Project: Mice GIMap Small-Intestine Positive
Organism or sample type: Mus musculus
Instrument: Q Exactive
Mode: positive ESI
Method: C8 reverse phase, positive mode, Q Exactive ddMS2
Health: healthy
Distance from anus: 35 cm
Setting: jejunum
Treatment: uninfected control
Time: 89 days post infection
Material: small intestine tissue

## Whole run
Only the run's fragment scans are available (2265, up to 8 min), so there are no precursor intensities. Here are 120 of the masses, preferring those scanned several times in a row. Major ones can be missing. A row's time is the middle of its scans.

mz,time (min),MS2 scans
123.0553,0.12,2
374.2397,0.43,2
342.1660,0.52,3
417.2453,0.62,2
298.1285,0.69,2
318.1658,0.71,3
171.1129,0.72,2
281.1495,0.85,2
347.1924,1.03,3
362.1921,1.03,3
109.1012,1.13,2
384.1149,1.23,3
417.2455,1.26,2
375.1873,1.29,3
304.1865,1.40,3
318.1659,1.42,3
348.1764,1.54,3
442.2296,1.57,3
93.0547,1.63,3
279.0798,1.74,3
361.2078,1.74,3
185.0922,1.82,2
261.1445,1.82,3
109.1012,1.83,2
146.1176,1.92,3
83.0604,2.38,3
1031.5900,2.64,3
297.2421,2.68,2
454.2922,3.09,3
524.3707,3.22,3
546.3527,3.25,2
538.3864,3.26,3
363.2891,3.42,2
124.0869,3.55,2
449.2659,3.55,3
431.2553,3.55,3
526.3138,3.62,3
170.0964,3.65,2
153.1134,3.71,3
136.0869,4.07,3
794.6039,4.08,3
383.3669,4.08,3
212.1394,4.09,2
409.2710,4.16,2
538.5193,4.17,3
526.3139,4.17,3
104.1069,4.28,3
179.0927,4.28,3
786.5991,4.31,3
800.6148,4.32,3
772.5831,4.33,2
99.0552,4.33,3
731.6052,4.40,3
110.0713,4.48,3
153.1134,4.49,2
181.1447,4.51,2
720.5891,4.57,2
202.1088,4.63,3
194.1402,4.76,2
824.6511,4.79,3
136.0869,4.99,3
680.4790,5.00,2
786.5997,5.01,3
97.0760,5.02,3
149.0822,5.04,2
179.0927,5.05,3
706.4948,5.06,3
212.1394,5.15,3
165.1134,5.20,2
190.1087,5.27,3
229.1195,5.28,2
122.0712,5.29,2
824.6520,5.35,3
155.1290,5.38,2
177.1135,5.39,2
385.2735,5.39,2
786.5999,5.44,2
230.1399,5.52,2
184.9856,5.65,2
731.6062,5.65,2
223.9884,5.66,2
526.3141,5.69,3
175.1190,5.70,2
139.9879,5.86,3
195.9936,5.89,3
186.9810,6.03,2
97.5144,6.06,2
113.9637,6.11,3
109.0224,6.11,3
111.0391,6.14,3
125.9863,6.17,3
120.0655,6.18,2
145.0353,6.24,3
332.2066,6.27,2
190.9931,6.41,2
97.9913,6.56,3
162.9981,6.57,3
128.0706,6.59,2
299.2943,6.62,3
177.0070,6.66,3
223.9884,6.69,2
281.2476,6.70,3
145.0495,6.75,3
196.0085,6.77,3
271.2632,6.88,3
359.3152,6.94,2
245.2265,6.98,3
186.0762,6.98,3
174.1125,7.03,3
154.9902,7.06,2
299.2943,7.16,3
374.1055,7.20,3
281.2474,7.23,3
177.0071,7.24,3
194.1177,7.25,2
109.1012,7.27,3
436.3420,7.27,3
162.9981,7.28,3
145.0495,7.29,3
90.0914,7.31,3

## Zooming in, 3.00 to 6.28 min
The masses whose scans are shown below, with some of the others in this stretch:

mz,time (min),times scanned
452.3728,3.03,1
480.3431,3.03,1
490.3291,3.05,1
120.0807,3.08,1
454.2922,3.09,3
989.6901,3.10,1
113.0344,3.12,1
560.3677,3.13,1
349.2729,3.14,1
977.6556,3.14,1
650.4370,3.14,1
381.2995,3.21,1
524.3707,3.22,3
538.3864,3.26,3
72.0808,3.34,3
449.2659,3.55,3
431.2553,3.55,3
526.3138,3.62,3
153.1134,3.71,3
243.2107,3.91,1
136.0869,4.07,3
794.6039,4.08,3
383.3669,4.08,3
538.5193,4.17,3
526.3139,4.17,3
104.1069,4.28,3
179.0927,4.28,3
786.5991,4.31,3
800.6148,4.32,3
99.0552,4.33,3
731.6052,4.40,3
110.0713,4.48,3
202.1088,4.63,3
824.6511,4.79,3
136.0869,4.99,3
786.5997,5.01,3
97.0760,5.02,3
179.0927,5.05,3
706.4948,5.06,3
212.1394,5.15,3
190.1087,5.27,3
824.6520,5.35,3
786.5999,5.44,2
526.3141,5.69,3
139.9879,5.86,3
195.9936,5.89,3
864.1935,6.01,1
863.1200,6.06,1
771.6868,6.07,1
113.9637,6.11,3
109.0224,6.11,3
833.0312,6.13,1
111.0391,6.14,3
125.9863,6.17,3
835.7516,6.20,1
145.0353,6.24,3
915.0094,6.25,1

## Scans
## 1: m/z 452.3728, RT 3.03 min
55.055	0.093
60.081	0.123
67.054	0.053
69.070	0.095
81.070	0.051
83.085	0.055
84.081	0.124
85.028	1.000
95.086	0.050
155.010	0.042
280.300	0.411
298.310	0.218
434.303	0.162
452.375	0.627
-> Peaks explained: 280.300 C19H38N+, 85.028 C4H5O2+. Level 3: CAR 20:2 | C27H49NO4 | [M+H]+.

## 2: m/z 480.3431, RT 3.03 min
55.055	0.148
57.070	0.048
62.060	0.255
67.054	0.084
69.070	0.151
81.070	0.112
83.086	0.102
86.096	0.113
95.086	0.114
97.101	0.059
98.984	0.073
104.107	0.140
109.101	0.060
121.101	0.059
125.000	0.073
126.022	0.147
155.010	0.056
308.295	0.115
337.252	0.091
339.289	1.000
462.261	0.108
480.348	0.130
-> Peaks explained: 339.289 C21H39O3+, 62.060 C2H8NO+. Likely the lipid LPC O-16:1 (C24H50NO6P, [M+H]+).

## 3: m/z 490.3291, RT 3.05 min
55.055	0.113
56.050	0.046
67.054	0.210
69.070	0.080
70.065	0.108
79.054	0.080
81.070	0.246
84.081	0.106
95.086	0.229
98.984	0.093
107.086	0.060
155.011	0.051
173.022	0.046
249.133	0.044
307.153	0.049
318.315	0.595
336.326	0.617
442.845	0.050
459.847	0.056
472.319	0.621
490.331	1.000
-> Appears at about the same time as scan 1, and together they fit one molecule, C27H49NO4, as [M+H]+ there and [M+K]+ here. Precursor loses H2O to 472.319. Likely the lipid CAR 20:2 (C27H49NO4, [M+K]+). Another ion of the same compound would help confirm this.

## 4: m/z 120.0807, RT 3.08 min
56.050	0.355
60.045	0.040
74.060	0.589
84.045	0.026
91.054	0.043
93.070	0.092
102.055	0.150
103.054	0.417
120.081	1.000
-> Precursor loses NH3 to 103.054, HCN to 93.070. Assigned product ions: 103.054 C8H7+, 93.070 C7H9+, 91.054 C7H7+, 56.050 C3H6N+. Composition C8H10N+; not identified further. Possibly formed in the source.

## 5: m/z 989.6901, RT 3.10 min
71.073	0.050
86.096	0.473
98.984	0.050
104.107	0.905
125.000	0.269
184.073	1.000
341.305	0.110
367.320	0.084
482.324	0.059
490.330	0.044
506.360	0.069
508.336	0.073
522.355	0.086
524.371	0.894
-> By mass alone: 104.107 C5H14NO+, 86.096 C5H12N+. Often a marker: 104.107 (choline); isomers are possible. No confident formula. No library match.

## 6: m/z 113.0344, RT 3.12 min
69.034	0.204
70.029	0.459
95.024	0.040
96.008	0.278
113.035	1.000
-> Precursor loses NH3 to 96.008, HNCO to 70.029. Fragments: 96.008 C4H2NO2+, 95.024 C4H3N2O+, 70.029 C3H4NO+. Tentatively Uracil, O=c1cc[nH]c(=O)[nH]1 or a related isomer (C4H4N2O2, [M+H]+). Likely class: Diazines.
Structure candidates for C4H4N2O2 [M+H]+, most likely first:
- Uracil, O=c1cc[nH]c(=O)[nH]1 40%
- not listed 60%

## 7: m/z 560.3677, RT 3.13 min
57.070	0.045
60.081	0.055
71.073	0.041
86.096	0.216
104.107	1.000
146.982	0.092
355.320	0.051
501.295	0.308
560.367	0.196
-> Precursor loses C3H9N to 501.295. Assigned ions: 501.295 C24H47NaO7P+, 104.107 C5H14NO+, 86.096 C5H12N+. Tentatively the lipid LPC 19:0 (C27H56NO7P, [M+Na]+).

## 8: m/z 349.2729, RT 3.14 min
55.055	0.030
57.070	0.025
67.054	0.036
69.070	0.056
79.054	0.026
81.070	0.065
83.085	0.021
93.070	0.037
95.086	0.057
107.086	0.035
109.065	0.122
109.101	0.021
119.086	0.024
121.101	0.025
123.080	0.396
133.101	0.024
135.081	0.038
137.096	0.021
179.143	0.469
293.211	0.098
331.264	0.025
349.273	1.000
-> Precursor loses C4H8 to 293.211. Fragments: 179.143 C12H19O+, 123.080 C8H11O+. Tentatively 12,15-Epoxy-13,14-dimethyleicosa-10,12,14-trienoic acid, CCCCCc1oc(C=CCCCCCCCCC(=O)O)c(C)c1C or a related isomer (C22H36O3, [M+H]+). Likely class: Fatty Acyls.

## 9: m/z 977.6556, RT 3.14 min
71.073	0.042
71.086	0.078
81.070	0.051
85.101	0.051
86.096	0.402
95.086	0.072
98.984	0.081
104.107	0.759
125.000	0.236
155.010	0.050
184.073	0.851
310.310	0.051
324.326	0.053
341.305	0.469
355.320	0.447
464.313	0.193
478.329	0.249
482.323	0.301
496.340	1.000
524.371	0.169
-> By mass alone: 104.107 C5H14NO+, 95.086 C7H11+, 86.096 C5H12N+, 81.070 C6H9+, 71.086 C5H11+. Often a marker: 104.107 (choline); isomers are possible. No confident formula. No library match.

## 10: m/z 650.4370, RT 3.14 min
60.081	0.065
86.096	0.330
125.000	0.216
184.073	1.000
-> Likely the lipid PC 25:1;O (C33H65NO9P, [M]+).

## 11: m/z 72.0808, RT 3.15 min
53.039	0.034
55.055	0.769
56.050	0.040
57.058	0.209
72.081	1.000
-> Precursor loses NH3 to 55.055. Assigned product ions: 56.050 C3H6N+, 55.055 C4H7+. Composition C4H10N+; not identified further. Possibly formed in the source.

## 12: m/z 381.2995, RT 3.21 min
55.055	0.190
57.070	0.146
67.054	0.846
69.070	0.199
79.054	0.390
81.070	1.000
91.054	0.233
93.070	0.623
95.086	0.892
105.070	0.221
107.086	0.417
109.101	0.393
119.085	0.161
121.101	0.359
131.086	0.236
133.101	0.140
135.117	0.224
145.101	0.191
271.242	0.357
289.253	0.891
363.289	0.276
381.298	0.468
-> Precursor loses H2O to 363.289. Assigned ions: 289.253 C20H33O+, 95.086 C7H11+, 81.070 C6H9+. Ion C23H41O4+, likely [M+H]+ of C23H40O4; structure open. Likely class: Glycerolipids.

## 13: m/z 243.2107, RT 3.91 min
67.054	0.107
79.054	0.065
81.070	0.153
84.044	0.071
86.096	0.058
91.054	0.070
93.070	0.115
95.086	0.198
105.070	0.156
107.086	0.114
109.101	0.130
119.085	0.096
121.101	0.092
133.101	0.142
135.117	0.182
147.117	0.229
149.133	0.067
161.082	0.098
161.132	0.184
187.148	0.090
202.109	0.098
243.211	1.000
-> Precursor loses C4H8 to 187.148. By mass alone: 161.132 C12H17+, 147.117 C11H15+, 135.117 C10H15+, 105.070 C8H9+, 95.086 C7H11+. No confident formula. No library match.

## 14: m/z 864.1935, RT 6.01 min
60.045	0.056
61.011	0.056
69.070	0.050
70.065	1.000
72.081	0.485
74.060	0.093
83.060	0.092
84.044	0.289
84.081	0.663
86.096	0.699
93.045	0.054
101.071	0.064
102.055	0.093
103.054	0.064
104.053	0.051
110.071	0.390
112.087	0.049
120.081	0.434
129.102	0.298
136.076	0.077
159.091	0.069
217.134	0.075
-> By mass alone: 120.081 C8H10N+, 86.096 C5H12N+, 84.081 C5H10N+, 72.081 C4H10N+, 70.065 C4H8N+. Often a marker: 120.081 (phenylalanine immonium), 86.096 (leucine or isoleucine immonium), 84.081 (lysine or pipecolate immonium); isomers are possible. No confident formula. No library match.

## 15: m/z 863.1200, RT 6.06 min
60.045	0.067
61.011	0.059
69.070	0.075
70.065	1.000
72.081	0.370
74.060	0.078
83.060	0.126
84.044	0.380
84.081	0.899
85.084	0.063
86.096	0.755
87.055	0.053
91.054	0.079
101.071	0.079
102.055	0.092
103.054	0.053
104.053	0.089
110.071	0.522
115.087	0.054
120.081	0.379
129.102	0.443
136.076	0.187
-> By mass alone: 129.102 C6H13N2O+, 110.071 C5H8N3+, 86.096 C5H12N+, 84.081 C5H10N+, 70.065 C4H8N+. Often a marker: 110.071 (histidine immonium), 86.096 (leucine or isoleucine immonium), 84.081 (lysine or pipecolate immonium); isomers are possible. No confident formula. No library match.

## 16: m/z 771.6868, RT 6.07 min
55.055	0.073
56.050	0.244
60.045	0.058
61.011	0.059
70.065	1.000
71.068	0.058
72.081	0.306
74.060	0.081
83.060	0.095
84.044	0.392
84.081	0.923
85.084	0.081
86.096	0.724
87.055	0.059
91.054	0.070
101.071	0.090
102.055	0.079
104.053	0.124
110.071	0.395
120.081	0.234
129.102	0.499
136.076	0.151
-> By mass alone: 129.102 C6H13N2O+, 110.071 C5H8N3+, 86.096 C5H12N+, 84.081 C5H10N+, 70.065 C4H8N+. Often a marker: 110.071 (histidine immonium), 86.096 (leucine or isoleucine immonium), 84.081 (lysine or pipecolate immonium); isomers are possible. No confident formula. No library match.

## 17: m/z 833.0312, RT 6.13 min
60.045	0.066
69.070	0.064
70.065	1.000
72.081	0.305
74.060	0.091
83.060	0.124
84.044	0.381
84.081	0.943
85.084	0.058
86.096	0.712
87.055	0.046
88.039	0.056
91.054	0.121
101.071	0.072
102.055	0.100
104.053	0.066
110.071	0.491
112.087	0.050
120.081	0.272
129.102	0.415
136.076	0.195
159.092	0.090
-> By mass alone: 129.102 C6H13N2O+, 110.071 C5H8N3+, 86.096 C5H12N+, 84.081 C5H10N+, 70.065 C4H8N+. Often a marker: 110.071 (histidine immonium), 86.096 (leucine or isoleucine immonium), 84.081 (lysine or pipecolate immonium); isomers are possible. No confident formula. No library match.

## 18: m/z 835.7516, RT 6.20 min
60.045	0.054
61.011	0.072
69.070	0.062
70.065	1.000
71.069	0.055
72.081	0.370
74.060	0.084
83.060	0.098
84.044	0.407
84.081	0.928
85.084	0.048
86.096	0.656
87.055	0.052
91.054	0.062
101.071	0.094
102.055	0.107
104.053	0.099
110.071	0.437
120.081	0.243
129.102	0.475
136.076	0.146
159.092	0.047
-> By mass alone: 129.102 C6H13N2O+, 110.071 C5H8N3+, 86.096 C5H12N+, 84.081 C5H10N+, 70.065 C4H8N+. Often a marker: 110.071 (histidine immonium), 86.096 (leucine or isoleucine immonium), 84.081 (lysine or pipecolate immonium); isomers are possible. No confident formula. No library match.

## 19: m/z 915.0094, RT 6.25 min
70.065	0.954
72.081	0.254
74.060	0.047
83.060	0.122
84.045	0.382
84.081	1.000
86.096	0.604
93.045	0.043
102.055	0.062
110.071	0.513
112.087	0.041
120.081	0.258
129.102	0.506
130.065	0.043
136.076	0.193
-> By mass alone: 129.102 C6H13N2O+, 110.071 C5H8N3+, 86.096 C5H12N+, 84.081 C5H10N+, 70.065 C4H8N+. Often a marker: 110.071 (histidine immonium), 86.096 (leucine or isoleucine immonium), 84.081 (lysine or pipecolate immonium); isomers are possible. No confident formula. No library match.

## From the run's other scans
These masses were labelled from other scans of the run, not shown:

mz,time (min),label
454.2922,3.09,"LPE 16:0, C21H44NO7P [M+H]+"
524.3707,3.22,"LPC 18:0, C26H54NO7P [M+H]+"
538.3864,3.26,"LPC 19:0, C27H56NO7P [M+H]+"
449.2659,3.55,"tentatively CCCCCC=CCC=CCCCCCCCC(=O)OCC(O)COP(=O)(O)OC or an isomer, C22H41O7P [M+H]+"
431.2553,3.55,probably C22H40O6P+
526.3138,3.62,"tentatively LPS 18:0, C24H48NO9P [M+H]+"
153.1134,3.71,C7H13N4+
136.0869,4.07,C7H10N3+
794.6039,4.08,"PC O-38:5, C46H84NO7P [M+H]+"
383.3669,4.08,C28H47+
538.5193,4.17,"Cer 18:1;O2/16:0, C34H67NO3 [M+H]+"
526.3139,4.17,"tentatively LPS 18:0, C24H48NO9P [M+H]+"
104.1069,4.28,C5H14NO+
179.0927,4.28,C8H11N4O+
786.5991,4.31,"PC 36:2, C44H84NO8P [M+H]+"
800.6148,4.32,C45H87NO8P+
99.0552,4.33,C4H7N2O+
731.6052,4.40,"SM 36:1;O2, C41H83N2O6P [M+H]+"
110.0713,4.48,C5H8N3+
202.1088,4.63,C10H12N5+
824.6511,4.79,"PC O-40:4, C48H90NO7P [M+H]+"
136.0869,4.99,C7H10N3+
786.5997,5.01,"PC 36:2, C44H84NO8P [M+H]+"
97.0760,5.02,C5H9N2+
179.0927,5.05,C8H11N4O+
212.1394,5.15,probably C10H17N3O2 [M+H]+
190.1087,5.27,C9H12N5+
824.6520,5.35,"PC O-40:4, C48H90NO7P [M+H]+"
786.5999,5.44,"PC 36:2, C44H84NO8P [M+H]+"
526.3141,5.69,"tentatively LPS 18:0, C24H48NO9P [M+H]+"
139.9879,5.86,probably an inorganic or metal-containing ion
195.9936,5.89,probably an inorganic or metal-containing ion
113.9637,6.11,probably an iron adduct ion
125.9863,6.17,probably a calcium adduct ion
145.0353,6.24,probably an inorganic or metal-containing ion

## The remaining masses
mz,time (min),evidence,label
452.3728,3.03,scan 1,"CAR 20:2, C27H49NO4 [M+H]+"
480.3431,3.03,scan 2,"likely LPC O-16:1, C24H50NO6P [M+H]+"
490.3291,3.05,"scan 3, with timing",probably [M+K]+ of the molecule that gives 452.3728 (CAR 20:2)
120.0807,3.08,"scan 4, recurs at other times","C8H10N+ (perhaps background, or a peak's tail)"
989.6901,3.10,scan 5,no label
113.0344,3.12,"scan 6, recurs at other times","tentatively Uracil or an isomer, C4H4N2O2 [M+H]+ (perhaps background, or a peak's tail)"
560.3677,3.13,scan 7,"tentatively LPC 19:0, C27H56NO7P [M+Na]+"
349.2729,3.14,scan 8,"tentatively 12,15-Epoxy-13,14-dimethyleicosa-10,12,14-trienoic acid or an isomer, C22H36O3 [M+H]+"
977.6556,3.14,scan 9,no label
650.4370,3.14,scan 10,"likely PC 25:1;O, C33H65NO9P [M]+"
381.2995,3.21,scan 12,probably C23H40O4 [M+H]+
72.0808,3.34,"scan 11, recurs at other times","C4H10N+ (perhaps background, or a peak's tail)"
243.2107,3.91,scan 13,no label
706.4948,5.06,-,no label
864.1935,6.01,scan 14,no label
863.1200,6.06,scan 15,no label
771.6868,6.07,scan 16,no label
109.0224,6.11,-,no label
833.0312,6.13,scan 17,no label
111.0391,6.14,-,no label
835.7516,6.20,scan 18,no label
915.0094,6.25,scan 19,no label

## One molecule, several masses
- At 3.03 min, 2 masses probably come from one molecule, CAR 20:2 (C27H49NO4): 452.3728 [M+H]+ and 490.3291 [M+K]+.